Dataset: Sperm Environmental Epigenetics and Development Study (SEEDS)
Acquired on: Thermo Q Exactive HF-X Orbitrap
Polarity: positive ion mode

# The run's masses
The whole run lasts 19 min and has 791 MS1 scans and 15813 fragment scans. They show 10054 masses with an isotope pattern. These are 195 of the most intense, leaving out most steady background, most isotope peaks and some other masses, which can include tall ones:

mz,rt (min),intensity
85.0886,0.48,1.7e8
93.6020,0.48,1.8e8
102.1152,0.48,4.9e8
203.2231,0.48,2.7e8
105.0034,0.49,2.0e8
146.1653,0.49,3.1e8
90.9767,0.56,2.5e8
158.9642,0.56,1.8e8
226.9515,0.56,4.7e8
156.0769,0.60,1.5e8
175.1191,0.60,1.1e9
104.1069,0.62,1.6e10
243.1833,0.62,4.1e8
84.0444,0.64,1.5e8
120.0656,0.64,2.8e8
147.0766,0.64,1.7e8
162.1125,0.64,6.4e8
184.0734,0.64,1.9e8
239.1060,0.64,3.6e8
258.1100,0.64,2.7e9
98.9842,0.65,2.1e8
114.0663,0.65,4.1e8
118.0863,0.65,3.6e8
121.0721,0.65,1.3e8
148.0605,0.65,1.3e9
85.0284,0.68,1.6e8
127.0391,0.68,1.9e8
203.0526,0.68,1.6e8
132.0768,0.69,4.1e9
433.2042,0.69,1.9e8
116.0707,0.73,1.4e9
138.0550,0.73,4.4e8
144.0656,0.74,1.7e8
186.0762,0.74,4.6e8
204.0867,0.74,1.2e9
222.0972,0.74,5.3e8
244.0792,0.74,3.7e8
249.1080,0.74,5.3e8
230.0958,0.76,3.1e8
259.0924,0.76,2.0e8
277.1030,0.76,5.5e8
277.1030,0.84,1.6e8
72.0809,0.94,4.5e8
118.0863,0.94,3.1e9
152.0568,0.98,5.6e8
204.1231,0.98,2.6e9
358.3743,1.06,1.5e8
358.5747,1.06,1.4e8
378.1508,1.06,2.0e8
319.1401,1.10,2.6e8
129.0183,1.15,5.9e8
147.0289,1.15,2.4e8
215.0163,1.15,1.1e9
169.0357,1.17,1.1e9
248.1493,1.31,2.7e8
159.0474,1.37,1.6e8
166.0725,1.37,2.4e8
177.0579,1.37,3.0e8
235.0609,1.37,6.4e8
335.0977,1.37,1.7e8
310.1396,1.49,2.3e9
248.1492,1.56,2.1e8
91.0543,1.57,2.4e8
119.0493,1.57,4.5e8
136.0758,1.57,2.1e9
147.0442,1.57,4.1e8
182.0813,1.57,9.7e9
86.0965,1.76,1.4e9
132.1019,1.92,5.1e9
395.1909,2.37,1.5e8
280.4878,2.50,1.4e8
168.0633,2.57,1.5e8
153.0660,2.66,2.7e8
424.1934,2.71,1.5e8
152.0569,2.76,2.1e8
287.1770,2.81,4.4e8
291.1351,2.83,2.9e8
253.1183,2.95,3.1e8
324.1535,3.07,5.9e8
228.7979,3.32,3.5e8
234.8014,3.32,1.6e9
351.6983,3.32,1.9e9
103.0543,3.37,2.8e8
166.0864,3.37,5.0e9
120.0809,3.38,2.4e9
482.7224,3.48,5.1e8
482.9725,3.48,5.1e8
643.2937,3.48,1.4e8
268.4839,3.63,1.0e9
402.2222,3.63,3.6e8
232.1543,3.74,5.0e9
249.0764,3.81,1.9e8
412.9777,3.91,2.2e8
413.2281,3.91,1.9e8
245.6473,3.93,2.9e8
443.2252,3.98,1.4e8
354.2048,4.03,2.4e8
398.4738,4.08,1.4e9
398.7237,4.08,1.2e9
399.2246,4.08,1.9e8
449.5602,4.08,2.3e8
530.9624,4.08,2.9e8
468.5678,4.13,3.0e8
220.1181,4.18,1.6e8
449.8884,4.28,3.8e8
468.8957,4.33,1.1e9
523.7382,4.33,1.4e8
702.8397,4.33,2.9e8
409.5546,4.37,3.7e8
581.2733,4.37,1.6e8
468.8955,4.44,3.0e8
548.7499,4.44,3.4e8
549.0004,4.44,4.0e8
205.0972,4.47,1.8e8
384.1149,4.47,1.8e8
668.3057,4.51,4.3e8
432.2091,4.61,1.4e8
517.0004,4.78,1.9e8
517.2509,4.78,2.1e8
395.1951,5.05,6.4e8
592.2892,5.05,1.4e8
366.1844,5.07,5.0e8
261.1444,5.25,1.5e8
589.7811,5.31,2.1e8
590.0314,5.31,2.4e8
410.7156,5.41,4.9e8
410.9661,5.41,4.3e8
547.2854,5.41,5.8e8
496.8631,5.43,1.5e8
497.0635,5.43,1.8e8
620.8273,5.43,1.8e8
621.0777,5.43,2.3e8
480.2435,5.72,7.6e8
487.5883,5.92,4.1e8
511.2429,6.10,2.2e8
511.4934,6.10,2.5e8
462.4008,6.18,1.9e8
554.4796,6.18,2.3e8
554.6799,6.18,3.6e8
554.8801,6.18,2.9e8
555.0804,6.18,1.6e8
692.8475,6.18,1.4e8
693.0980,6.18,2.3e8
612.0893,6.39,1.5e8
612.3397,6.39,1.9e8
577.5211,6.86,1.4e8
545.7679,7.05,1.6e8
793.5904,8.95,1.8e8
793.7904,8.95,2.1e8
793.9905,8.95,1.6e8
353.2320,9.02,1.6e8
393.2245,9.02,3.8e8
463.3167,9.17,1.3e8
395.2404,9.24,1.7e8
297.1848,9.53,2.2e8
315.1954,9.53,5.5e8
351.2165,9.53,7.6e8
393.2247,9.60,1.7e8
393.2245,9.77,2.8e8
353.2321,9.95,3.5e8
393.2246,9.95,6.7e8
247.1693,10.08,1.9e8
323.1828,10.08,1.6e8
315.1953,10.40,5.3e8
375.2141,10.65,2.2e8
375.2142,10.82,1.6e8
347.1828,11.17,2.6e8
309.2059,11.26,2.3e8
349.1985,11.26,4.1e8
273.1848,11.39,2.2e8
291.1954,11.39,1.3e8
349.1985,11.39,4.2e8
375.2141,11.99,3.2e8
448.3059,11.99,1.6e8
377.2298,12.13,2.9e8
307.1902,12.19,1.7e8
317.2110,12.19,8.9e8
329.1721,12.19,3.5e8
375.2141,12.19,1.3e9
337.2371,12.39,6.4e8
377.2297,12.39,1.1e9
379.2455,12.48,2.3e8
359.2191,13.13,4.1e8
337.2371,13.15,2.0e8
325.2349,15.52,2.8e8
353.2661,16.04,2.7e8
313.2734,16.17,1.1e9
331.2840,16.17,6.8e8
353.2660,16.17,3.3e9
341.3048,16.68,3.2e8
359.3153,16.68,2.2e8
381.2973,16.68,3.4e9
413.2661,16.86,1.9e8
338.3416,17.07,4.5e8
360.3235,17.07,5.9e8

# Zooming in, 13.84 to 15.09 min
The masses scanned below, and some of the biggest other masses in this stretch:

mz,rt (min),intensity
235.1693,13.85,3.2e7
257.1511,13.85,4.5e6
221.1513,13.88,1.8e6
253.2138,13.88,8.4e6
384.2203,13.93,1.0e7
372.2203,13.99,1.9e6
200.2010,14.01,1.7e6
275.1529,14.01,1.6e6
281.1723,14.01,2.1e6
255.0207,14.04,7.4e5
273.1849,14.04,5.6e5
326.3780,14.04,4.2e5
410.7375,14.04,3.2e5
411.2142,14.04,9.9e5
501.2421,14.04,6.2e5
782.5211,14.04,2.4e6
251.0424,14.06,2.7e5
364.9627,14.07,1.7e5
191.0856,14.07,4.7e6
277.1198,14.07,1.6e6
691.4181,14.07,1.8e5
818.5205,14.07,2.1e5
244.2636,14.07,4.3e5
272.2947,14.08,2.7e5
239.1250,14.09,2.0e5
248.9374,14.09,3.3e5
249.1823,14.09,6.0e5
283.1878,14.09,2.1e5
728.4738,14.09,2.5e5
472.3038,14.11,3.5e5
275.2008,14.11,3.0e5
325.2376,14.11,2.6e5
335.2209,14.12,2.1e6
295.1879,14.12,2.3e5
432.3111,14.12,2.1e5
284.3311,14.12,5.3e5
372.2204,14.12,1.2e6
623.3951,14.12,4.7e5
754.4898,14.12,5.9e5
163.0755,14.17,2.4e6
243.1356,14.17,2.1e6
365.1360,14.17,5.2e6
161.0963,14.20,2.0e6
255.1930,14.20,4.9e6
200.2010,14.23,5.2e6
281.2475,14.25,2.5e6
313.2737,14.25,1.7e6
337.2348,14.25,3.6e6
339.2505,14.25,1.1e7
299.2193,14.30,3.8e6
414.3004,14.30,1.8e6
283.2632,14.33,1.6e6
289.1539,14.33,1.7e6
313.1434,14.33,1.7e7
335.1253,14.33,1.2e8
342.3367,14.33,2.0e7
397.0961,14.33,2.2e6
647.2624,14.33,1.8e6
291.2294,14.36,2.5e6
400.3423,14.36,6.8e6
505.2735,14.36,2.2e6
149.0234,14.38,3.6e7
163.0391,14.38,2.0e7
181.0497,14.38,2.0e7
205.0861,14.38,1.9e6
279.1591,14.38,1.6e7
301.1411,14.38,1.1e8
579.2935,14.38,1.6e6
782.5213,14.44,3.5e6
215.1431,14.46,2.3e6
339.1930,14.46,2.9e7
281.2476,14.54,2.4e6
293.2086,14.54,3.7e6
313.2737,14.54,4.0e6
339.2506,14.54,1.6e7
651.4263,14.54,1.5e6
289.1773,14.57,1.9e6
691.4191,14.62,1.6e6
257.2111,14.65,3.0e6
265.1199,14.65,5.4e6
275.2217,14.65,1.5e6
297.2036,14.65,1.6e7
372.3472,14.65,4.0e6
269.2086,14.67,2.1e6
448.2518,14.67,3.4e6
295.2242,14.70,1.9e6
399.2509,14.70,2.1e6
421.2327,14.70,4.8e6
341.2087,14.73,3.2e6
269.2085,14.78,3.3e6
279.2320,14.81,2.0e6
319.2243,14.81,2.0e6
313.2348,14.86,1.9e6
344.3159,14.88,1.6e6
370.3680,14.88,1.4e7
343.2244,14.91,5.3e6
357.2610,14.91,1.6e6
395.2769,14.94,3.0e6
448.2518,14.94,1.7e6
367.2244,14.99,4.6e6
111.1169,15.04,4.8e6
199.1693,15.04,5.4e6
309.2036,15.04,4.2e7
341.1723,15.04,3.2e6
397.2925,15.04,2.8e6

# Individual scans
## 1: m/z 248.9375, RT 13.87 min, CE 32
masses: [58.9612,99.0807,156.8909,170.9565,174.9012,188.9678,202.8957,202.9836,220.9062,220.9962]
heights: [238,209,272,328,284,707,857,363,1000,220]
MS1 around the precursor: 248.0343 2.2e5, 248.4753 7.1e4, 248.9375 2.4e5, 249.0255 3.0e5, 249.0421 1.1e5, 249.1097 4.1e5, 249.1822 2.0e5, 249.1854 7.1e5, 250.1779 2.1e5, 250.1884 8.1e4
Reads as inorganic or metal-containing ion. The spectrum may be mixed.

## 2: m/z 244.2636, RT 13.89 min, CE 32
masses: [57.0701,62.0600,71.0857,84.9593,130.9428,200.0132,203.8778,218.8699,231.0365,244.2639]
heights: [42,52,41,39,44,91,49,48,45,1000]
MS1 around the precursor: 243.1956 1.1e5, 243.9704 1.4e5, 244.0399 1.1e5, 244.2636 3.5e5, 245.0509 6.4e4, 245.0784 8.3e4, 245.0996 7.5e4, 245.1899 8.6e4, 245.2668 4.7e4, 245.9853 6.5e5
Likely formula C15H33NO ([M+H]+, ion C15H34NO+).

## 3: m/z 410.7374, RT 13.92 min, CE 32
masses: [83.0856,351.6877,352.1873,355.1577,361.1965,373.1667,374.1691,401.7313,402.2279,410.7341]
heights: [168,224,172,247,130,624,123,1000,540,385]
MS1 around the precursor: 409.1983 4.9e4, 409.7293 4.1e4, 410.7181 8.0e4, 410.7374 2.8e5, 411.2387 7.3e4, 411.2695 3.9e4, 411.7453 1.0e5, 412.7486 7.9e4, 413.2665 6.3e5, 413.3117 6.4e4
Fragments with one fitting formula: 83.0856 C6H11+.

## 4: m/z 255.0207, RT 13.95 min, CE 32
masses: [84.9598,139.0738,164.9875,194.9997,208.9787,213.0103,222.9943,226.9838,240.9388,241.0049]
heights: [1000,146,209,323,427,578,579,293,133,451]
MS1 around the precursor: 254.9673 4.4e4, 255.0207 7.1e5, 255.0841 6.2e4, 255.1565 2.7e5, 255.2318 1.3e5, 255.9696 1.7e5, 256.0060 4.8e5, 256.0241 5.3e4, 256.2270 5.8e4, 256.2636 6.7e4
Probably not a sample metabolite as such: calcium adduct ion, CaC6H15O6S+.

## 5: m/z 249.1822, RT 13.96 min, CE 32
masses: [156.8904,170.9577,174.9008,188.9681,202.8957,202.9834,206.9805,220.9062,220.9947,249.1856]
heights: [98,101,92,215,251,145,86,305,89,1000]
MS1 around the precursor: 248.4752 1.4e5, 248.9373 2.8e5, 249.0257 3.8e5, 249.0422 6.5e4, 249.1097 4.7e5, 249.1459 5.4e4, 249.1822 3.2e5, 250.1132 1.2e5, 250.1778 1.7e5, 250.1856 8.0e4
Reads as inorganic or metal-containing ion. The spectrum may be mixed.

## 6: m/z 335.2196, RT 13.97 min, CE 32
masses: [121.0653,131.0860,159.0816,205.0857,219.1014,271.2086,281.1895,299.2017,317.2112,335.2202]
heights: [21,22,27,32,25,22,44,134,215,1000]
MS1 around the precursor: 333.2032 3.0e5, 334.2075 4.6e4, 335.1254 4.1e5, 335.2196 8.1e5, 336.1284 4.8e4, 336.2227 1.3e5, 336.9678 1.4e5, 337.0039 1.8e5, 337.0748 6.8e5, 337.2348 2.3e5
Tentative composition C18H32NaO4+. A better scan would help confirm this.

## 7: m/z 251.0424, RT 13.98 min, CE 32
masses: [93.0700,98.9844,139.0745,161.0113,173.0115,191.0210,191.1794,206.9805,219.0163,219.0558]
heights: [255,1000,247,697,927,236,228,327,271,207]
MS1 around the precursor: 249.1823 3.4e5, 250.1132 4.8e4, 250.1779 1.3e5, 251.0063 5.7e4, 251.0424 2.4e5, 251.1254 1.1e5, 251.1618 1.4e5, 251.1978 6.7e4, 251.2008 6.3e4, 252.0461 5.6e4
Reads as metal adduct ion. The spectrum may be mixed.

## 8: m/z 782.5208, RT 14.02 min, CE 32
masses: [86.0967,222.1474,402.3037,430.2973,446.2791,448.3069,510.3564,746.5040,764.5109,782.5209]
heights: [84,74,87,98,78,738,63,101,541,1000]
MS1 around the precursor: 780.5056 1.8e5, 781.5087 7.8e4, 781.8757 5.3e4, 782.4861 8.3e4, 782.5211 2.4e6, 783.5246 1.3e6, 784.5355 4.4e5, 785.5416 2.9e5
Precursor loses H2O to 764.5109. Fragments with one fitting formula: 86.0967 C5H12N+.

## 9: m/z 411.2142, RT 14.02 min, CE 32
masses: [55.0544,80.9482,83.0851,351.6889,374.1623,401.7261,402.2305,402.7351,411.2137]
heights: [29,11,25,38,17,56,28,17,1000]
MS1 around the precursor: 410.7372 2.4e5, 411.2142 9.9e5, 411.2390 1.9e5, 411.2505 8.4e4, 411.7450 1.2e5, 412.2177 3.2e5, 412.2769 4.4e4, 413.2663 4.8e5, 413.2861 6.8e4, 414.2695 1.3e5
The ion is C23H32NaO5+. This ion alone may not settle the call.

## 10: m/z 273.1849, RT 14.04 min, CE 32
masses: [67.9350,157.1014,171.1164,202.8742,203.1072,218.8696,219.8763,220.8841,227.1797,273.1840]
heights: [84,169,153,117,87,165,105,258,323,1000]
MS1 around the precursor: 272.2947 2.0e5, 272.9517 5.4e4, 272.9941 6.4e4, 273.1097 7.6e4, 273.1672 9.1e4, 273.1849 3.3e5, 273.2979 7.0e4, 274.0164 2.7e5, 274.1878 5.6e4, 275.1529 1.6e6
Tentative composition C18H25O2+. This spectrum alone may not be enough to confirm it. The spectrum may be mixed.

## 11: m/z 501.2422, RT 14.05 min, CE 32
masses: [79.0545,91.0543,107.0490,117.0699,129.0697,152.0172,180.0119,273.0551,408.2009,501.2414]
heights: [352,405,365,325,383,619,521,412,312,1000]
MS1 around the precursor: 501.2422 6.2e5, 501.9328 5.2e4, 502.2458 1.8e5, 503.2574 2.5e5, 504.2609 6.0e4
Fragments with one fitting formula: 129.0697 C10H9+, 117.0699 C9H9+, 107.0490 C7H7O+, 91.0543 C7H7+, 79.0545 C6H7+.

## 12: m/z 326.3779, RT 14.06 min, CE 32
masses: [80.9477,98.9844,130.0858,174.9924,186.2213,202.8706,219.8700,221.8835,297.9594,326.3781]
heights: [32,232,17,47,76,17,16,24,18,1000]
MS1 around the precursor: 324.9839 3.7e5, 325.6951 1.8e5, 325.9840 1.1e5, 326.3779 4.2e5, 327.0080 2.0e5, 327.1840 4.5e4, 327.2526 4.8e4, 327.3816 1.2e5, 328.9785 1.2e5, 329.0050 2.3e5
The ion is C22H48N+. The spectrum may be mixed.

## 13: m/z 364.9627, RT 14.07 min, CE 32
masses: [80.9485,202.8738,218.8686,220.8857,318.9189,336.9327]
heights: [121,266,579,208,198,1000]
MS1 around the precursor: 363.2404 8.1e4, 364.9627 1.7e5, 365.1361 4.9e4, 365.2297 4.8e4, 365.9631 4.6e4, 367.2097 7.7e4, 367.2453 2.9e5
Reads as inorganic or metal-containing ion.

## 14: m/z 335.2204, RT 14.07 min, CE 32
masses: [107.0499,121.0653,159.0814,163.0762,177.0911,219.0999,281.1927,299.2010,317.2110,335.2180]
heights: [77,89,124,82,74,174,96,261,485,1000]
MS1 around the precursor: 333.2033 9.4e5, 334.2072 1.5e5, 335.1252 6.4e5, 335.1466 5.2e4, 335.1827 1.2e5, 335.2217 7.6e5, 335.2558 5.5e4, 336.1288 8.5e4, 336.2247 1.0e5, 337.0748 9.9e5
Precursor loses H2O to 317.2110. Fragments with one fitting formula: 121.0653 C8H9O+. The spectrum may be mixed.

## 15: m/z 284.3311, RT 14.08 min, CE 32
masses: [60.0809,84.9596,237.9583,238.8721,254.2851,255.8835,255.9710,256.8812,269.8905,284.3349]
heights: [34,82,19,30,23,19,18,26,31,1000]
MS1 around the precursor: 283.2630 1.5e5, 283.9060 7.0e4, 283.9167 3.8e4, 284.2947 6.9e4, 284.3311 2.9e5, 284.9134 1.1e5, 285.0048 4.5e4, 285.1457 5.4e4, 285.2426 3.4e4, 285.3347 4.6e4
Fragments with one fitting formula: 60.0809 C3H10N+. The spectrum may be mixed.

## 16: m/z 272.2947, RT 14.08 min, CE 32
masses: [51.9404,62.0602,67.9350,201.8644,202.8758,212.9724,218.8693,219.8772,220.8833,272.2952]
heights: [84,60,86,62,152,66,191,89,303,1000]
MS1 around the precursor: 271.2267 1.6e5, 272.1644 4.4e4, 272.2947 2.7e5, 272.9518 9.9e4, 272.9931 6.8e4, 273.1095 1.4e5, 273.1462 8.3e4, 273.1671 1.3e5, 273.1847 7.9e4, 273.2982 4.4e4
Tentative composition C17H38NO+. This spectrum alone may not be enough to confirm it.

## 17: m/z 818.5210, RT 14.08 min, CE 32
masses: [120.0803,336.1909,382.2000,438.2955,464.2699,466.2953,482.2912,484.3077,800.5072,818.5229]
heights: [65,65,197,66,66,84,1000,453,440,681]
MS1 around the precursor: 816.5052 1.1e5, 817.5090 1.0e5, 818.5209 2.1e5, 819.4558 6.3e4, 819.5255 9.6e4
No annotation.

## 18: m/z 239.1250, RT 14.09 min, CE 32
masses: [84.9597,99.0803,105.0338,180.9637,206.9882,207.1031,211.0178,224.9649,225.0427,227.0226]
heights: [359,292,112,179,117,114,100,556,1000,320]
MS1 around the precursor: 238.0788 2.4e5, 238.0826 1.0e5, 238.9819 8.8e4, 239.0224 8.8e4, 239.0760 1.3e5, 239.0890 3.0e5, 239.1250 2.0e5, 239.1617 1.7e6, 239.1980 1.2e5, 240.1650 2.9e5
Reads as metal adduct ion. The spectrum may be mixed.

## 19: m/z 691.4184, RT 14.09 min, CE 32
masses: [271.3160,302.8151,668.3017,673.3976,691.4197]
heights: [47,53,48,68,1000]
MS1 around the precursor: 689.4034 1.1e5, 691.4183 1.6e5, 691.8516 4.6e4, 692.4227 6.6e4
Tentative composition C40H60NaO8+. This ion alone may not settle the call.

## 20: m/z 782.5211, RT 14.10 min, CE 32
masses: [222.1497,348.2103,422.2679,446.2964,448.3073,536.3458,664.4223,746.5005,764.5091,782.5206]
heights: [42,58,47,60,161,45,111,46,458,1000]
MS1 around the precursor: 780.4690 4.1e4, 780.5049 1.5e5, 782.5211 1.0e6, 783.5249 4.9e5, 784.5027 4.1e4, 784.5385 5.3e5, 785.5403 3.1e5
Not annotated.

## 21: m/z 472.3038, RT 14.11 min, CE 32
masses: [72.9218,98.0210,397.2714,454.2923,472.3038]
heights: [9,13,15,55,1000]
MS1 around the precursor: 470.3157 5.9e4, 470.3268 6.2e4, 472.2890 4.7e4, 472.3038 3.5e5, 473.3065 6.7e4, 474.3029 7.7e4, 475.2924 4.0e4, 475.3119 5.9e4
Tentatively glycodeoxycholic acid, CC(CCC(=O)NCC(=O)O)C1CCC2C3CCC4CC(O)CCC4(C)C3CC(O)C12C (C26H43NO5, [M+Na]+). Class: Steroids and steroid derivatives.
Possible structures for C26H43NO5 [M+Na]+ (probability): glycodeoxycholic acid, CC(CCC(=O)NCC(=O)O)C1CCC2C3CCC4CC(O)CCC4(C)C3CC(O)C12C: 0.54; Glycoursodeoxycholic acid, CC(CCC(=O)NCC(=O)O)C1CCC2C3C(O)CC4CC(O)CCC4(C)C3CCC12C: 0.07; Glycohyodeoxycholic acid, CC(CCC(=O)NCC(=O)O)C1CCC2C3CC(O)C4CC(O)CCC4(C)C3CCC12C: 0.04; not listed: 0.35
Peaks: 472.3038 = C26H43NNaO5+ precursor; 454.2923 = C26H41NNaO4+ loss of H2O; 397.2714 = C24H38NaO3+ loss of C2H5NO2; 98.0210 = C2H5NNaO2+

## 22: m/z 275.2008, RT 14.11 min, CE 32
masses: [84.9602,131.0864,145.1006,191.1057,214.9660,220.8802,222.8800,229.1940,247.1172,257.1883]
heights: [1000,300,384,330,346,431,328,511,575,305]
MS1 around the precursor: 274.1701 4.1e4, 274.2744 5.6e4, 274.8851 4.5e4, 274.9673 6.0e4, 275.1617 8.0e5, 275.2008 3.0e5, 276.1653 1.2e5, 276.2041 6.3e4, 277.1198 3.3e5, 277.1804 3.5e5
Tentative composition C18H27O2+. The spectrum may be mixed.

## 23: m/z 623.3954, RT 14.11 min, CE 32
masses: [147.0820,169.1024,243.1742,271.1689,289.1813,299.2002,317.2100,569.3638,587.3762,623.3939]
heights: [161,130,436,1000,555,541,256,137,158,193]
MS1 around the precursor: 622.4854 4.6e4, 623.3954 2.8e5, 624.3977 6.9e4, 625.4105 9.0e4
Precursor loses 2 H2O to 587.3762, 3 H2O to 569.3638.

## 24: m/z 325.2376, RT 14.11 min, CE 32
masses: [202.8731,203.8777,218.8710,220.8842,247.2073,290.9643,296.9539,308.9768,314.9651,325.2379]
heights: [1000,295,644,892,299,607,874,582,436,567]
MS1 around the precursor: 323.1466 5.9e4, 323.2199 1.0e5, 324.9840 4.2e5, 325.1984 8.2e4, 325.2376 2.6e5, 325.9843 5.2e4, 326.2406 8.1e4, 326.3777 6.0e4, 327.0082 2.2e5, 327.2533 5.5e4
Tentative composition C19H33O4+. This spectrum alone may not be enough to confirm it. Much of the strong signal is not assigned to this ion. The spectrum may be mixed.

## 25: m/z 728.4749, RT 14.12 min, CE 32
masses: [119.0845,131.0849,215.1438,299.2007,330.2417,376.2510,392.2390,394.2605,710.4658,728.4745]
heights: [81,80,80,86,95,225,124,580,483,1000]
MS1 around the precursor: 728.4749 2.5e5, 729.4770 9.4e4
Precursor loses H2O to 710.4658.

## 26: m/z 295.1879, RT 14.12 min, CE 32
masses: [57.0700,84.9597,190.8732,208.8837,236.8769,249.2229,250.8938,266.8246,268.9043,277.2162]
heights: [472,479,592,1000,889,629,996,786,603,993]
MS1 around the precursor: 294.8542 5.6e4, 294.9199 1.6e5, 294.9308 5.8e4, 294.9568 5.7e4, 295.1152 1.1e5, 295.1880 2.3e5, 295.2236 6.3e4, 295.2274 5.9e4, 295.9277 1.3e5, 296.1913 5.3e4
Reads as inorganic or metal-containing ion. The spectrum may be mixed.

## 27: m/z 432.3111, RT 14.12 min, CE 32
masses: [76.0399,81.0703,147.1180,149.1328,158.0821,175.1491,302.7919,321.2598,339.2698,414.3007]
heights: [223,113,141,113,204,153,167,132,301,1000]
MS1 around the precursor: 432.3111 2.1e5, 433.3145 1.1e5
Glycoursodeoxycholic acid, CC(CCC(=O)NCC(=O)O)C1CCC2C3C(O)CC4CC(O)CCC4(C)C3CCC12C or a close isomer (C26H43NO5, [M+H-H2O]+).
Possible structures (probability): Glycoursodeoxycholic acid, CC(CCC(=O)NCC(=O)O)C1CCC2C3C(O)CC4CC(O)CCC4(C)C3CCC12C as [M+H-H2O]+: 0.26; CC(CCC(=O)NCC(=O)O)C1CCC2C3CC=C4CC(O)CCC4(C)C3CCC12C as [M+H]+: 0.09; glycodeoxycholic acid, CC(CCC(=O)NCC(=O)O)C1CCC2C3CCC4CC(O)CCC4(C)C3CC(O)C12C as [M+H-H2O]+: 0.08; Glycohyodeoxycholic acid, CC(CCC(=O)NCC(=O)O)C1CCC2C3CC(O)C4CC(O)CCC4(C)C3CCC12C as [M+H-H2O]+: 0.05; not listed: 0.52
Peaks: 414.3007 = C26H40NO3+ loss of H2O; 339.2698 = C24H35O+ loss of C2H7NO3; 175.1491 = C13H19+; 158.0821 = C7H12NO3+; 149.1328 = C11H17+; 81.0703 = C6H9+; 76.0399 = C2H6NO2+

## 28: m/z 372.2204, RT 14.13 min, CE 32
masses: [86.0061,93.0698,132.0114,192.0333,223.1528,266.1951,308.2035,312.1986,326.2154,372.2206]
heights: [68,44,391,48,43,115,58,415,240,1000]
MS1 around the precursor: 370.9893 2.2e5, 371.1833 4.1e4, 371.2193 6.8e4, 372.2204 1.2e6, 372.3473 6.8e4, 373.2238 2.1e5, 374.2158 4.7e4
Tentative composition C19H34NO4S+.
Peaks: 372.2206 = C19H34NO4S+ precursor; 326.2154 = C18H32NO2S+ loss of CH2O2; 312.1986 = C17H30NO2S+ loss of C2H4O2; 192.0333 = C6H10NO4S+; 132.0114 = C4H6NO2S+; 93.0698 = C7H9+; 86.0061 = C3H4NS+

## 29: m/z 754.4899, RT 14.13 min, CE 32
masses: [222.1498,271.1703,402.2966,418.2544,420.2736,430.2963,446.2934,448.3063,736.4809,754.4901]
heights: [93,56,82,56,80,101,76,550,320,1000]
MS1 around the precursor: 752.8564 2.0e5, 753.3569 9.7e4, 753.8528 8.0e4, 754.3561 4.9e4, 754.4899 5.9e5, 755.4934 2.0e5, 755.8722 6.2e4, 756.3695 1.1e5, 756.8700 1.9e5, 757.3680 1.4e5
Precursor loses H2O to 736.4809.

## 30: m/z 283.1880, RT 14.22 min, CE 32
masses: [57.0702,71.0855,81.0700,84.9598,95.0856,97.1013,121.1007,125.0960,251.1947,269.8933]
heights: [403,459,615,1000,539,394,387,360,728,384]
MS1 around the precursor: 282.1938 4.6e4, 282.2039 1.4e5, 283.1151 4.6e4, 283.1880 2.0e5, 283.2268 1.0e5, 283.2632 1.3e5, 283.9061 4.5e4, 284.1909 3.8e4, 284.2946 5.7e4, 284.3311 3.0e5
Fragments with one fitting formula: 97.1013 C7H13+, 81.0700 C6H9+, 71.0855 C5H11+, 57.0702 C4H9+. The spectrum may be mixed.

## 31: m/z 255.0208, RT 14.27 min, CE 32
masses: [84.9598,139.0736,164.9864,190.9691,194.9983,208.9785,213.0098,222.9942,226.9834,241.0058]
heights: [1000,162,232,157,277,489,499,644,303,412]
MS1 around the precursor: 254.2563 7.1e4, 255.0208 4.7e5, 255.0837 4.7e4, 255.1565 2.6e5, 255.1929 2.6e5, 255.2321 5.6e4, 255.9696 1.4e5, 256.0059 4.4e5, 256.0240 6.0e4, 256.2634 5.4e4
Probably not a sample metabolite as such: calcium adduct ion, CaC6H15O6S+. The spectrum may be mixed.

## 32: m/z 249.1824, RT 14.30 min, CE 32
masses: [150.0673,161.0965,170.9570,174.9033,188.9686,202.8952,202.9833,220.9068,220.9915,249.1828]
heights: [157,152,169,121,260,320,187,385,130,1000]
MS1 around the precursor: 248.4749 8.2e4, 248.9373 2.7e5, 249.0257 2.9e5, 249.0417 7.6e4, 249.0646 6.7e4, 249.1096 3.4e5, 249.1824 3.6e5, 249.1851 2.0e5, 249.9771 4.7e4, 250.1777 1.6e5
Reads as inorganic or metal-containing ion. May be an in-source fragment. The spectrum may be mixed.

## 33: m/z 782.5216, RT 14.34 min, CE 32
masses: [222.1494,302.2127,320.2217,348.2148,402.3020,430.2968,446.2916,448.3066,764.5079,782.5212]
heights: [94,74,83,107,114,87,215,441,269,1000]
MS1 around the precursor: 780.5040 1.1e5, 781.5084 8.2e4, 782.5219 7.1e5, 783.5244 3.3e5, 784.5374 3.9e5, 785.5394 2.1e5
Unassigned.

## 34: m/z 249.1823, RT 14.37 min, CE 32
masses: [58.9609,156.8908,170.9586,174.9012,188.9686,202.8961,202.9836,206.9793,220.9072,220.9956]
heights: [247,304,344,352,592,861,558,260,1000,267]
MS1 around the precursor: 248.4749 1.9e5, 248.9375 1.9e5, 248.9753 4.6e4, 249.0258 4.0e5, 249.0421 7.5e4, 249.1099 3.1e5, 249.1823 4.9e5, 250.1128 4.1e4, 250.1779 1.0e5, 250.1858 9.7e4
Reads as inorganic or metal-containing ion. The spectrum may be mixed.

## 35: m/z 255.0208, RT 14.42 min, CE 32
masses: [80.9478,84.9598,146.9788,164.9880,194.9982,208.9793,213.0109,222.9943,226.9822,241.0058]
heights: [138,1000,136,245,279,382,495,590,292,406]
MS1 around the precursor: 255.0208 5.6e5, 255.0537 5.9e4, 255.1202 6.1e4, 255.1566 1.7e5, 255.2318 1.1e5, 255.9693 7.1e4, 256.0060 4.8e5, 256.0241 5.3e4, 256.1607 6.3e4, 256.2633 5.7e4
Probably not a sample metabolite as such: calcium adduct ion, CaC6H15O6S+.

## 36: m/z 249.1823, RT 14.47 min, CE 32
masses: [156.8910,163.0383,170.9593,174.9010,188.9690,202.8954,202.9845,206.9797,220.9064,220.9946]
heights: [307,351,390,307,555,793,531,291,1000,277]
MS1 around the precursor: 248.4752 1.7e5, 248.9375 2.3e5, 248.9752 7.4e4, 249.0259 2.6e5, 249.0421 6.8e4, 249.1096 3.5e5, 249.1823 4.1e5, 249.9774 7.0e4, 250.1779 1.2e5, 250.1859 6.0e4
Reads as inorganic or metal-containing ion. The spectrum may be mixed.

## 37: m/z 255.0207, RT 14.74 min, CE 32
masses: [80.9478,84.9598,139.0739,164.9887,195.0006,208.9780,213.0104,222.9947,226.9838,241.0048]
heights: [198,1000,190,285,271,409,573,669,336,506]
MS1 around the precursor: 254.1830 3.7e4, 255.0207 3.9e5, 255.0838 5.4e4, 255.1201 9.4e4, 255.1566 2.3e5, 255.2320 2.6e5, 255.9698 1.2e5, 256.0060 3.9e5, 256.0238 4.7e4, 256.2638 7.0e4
Probably not a sample metabolite as such: calcium adduct ion, CaC6H15O6S+. The spectrum may be mixed.

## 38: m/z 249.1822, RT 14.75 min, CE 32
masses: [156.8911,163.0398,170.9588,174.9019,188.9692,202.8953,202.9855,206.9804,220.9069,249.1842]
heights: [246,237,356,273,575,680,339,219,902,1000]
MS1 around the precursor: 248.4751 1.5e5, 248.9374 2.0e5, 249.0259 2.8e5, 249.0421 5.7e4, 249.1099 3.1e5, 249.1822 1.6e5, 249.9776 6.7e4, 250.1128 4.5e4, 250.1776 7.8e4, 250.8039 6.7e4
Reads as inorganic or metal-containing ion. The spectrum may be mixed.

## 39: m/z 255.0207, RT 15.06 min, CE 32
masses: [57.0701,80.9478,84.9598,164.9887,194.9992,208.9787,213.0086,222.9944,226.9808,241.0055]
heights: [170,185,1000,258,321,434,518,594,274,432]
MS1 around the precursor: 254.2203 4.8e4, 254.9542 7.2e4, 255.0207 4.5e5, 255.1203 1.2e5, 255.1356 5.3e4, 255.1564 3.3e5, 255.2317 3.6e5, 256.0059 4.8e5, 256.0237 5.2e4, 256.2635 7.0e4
Probably not a sample metabolite as such: calcium adduct ion, CaC6H15O6S+. The spectrum may be mixed.

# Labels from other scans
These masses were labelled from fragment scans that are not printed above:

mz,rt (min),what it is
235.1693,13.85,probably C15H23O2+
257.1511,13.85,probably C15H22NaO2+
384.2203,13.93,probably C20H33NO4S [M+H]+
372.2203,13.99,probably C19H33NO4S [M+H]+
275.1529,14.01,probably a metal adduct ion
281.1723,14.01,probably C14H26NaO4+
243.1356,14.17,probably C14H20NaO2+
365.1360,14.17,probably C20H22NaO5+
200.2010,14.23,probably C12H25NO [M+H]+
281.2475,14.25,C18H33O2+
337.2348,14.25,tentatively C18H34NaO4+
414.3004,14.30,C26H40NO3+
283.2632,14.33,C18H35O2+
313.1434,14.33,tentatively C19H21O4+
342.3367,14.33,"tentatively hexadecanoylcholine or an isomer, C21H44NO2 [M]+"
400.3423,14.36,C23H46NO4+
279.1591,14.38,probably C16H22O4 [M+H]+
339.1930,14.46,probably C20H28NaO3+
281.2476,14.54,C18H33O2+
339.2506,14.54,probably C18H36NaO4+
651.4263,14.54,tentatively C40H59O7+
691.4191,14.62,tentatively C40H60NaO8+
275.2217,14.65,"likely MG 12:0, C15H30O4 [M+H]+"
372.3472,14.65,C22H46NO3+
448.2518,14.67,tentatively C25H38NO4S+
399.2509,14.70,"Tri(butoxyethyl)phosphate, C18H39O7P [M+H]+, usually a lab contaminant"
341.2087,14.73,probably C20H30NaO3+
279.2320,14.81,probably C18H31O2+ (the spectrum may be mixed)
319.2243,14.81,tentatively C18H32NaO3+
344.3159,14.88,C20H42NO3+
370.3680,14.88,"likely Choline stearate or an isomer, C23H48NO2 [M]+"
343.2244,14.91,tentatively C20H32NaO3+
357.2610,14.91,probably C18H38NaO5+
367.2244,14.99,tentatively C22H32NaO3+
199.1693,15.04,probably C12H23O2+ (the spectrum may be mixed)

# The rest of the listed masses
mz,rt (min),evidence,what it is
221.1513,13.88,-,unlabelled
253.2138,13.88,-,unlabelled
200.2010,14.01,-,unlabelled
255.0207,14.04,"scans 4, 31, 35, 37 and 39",probably a calcium adduct ion
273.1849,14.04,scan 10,tentatively C18H25O2+ (the spectrum may be mixed)
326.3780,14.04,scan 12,probably C22H48N+ (the spectrum may be mixed)
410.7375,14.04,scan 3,unlabelled
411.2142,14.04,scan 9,probably C23H32NaO5+
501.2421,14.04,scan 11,unlabelled
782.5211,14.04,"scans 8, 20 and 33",unlabelled
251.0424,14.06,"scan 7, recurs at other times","probably a metal adduct ion (perhaps background, or a peak's tail)"
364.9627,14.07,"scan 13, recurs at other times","probably an inorganic or metal-containing ion (perhaps background, or a peak's tail)"
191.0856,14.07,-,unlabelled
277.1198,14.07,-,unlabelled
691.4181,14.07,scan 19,tentatively C40H60NaO8+
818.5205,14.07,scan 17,unlabelled
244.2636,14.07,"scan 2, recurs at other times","probably C15H33NO [M+H]+ (perhaps background, or a peak's tail)"
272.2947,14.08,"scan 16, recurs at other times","tentatively C17H38NO+ (perhaps background, or a peak's tail)"
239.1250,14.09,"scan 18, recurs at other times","probably a metal adduct ion (perhaps background, or a peak's tail)"
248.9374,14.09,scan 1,probably an inorganic or metal-containing ion
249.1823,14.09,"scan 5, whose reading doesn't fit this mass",unlabelled
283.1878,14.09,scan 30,unlabelled
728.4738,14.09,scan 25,unlabelled
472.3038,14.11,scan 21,"tentatively glycodeoxycholic acid, C26H43NO5 [M+Na]+"
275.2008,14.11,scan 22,tentatively C18H27O2+ (the spectrum may be mixed)
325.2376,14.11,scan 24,tentatively C19H33O4+ (the spectrum may be mixed)
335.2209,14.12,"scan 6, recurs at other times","tentatively C18H32NaO4+ (perhaps background, or a peak's tail)"
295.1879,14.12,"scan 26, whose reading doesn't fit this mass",unlabelled
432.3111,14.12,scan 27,"Glycoursodeoxycholic acid or an isomer, C26H43NO5 [M+H-H2O]+"
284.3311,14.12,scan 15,unlabelled
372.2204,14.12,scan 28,tentatively C19H34NO4S+
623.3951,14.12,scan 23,unlabelled
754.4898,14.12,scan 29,unlabelled
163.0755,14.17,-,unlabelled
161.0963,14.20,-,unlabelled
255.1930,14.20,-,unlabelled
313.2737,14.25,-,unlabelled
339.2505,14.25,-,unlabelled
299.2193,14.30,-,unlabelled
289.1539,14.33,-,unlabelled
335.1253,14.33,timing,probably [M+Na]+ of the molecule that gives 313.1434 (tentatively C19H20O4)
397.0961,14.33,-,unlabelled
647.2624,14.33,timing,probably [2M+Na]+ of the molecule that gives 313.1434 (tentatively C19H20O4)
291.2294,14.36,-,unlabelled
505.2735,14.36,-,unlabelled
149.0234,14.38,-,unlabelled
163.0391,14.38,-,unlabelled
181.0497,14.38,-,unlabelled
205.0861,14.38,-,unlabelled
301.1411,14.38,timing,probably [M+Na]+ of the molecule that gives 279.1591 (C16H22O4)
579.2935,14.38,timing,probably [2M+Na]+ of the molecule that gives 279.1591 (C16H22O4)
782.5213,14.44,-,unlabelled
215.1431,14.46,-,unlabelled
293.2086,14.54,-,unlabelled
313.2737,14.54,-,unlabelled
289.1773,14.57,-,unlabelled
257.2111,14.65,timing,probably [M+H-H2O]+ of the molecule that gives 275.2217 (likely MG 12:0)
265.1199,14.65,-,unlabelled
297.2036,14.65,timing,probably [M+Na]+ of the molecule that gives 275.2217 (likely MG 12:0)
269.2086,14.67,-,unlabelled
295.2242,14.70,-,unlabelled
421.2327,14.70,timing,"probably [M+Na]+ of the molecule that gives 399.2509 (Tri(butoxyethyl)phosphate), usually a lab contaminant"
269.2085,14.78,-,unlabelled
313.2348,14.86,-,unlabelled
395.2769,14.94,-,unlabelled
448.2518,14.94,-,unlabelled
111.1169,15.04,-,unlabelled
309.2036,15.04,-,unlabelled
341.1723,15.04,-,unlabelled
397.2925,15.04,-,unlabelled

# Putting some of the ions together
- At 14.33 min, 3 masses probably come from one molecule, C19H20O4: 313.1434 [M+H]+, 335.1253 [M+Na]+ and 647.2624 [2M+Na]+.
- At 14.38 min, 3 masses probably come from one molecule, C16H22O4: 279.1591 [M+H]+, 301.1411 [M+Na]+ and 579.2935 [2M+Na]+.
- At 14.65 min, 3 masses probably come from one molecule, likely MG 12:0 (C15H30O4): 275.2217 [M+H]+, 297.2036 [M+Na]+ and 257.2111 [M+H-H2O]+.
- At 14.70 min, 2 masses probably come from one molecule, Tri(butoxyethyl)phosphate (C18H39O7P), usually a lab contaminant: 399.2509 [M+H]+ and 421.2327 [M+Na]+.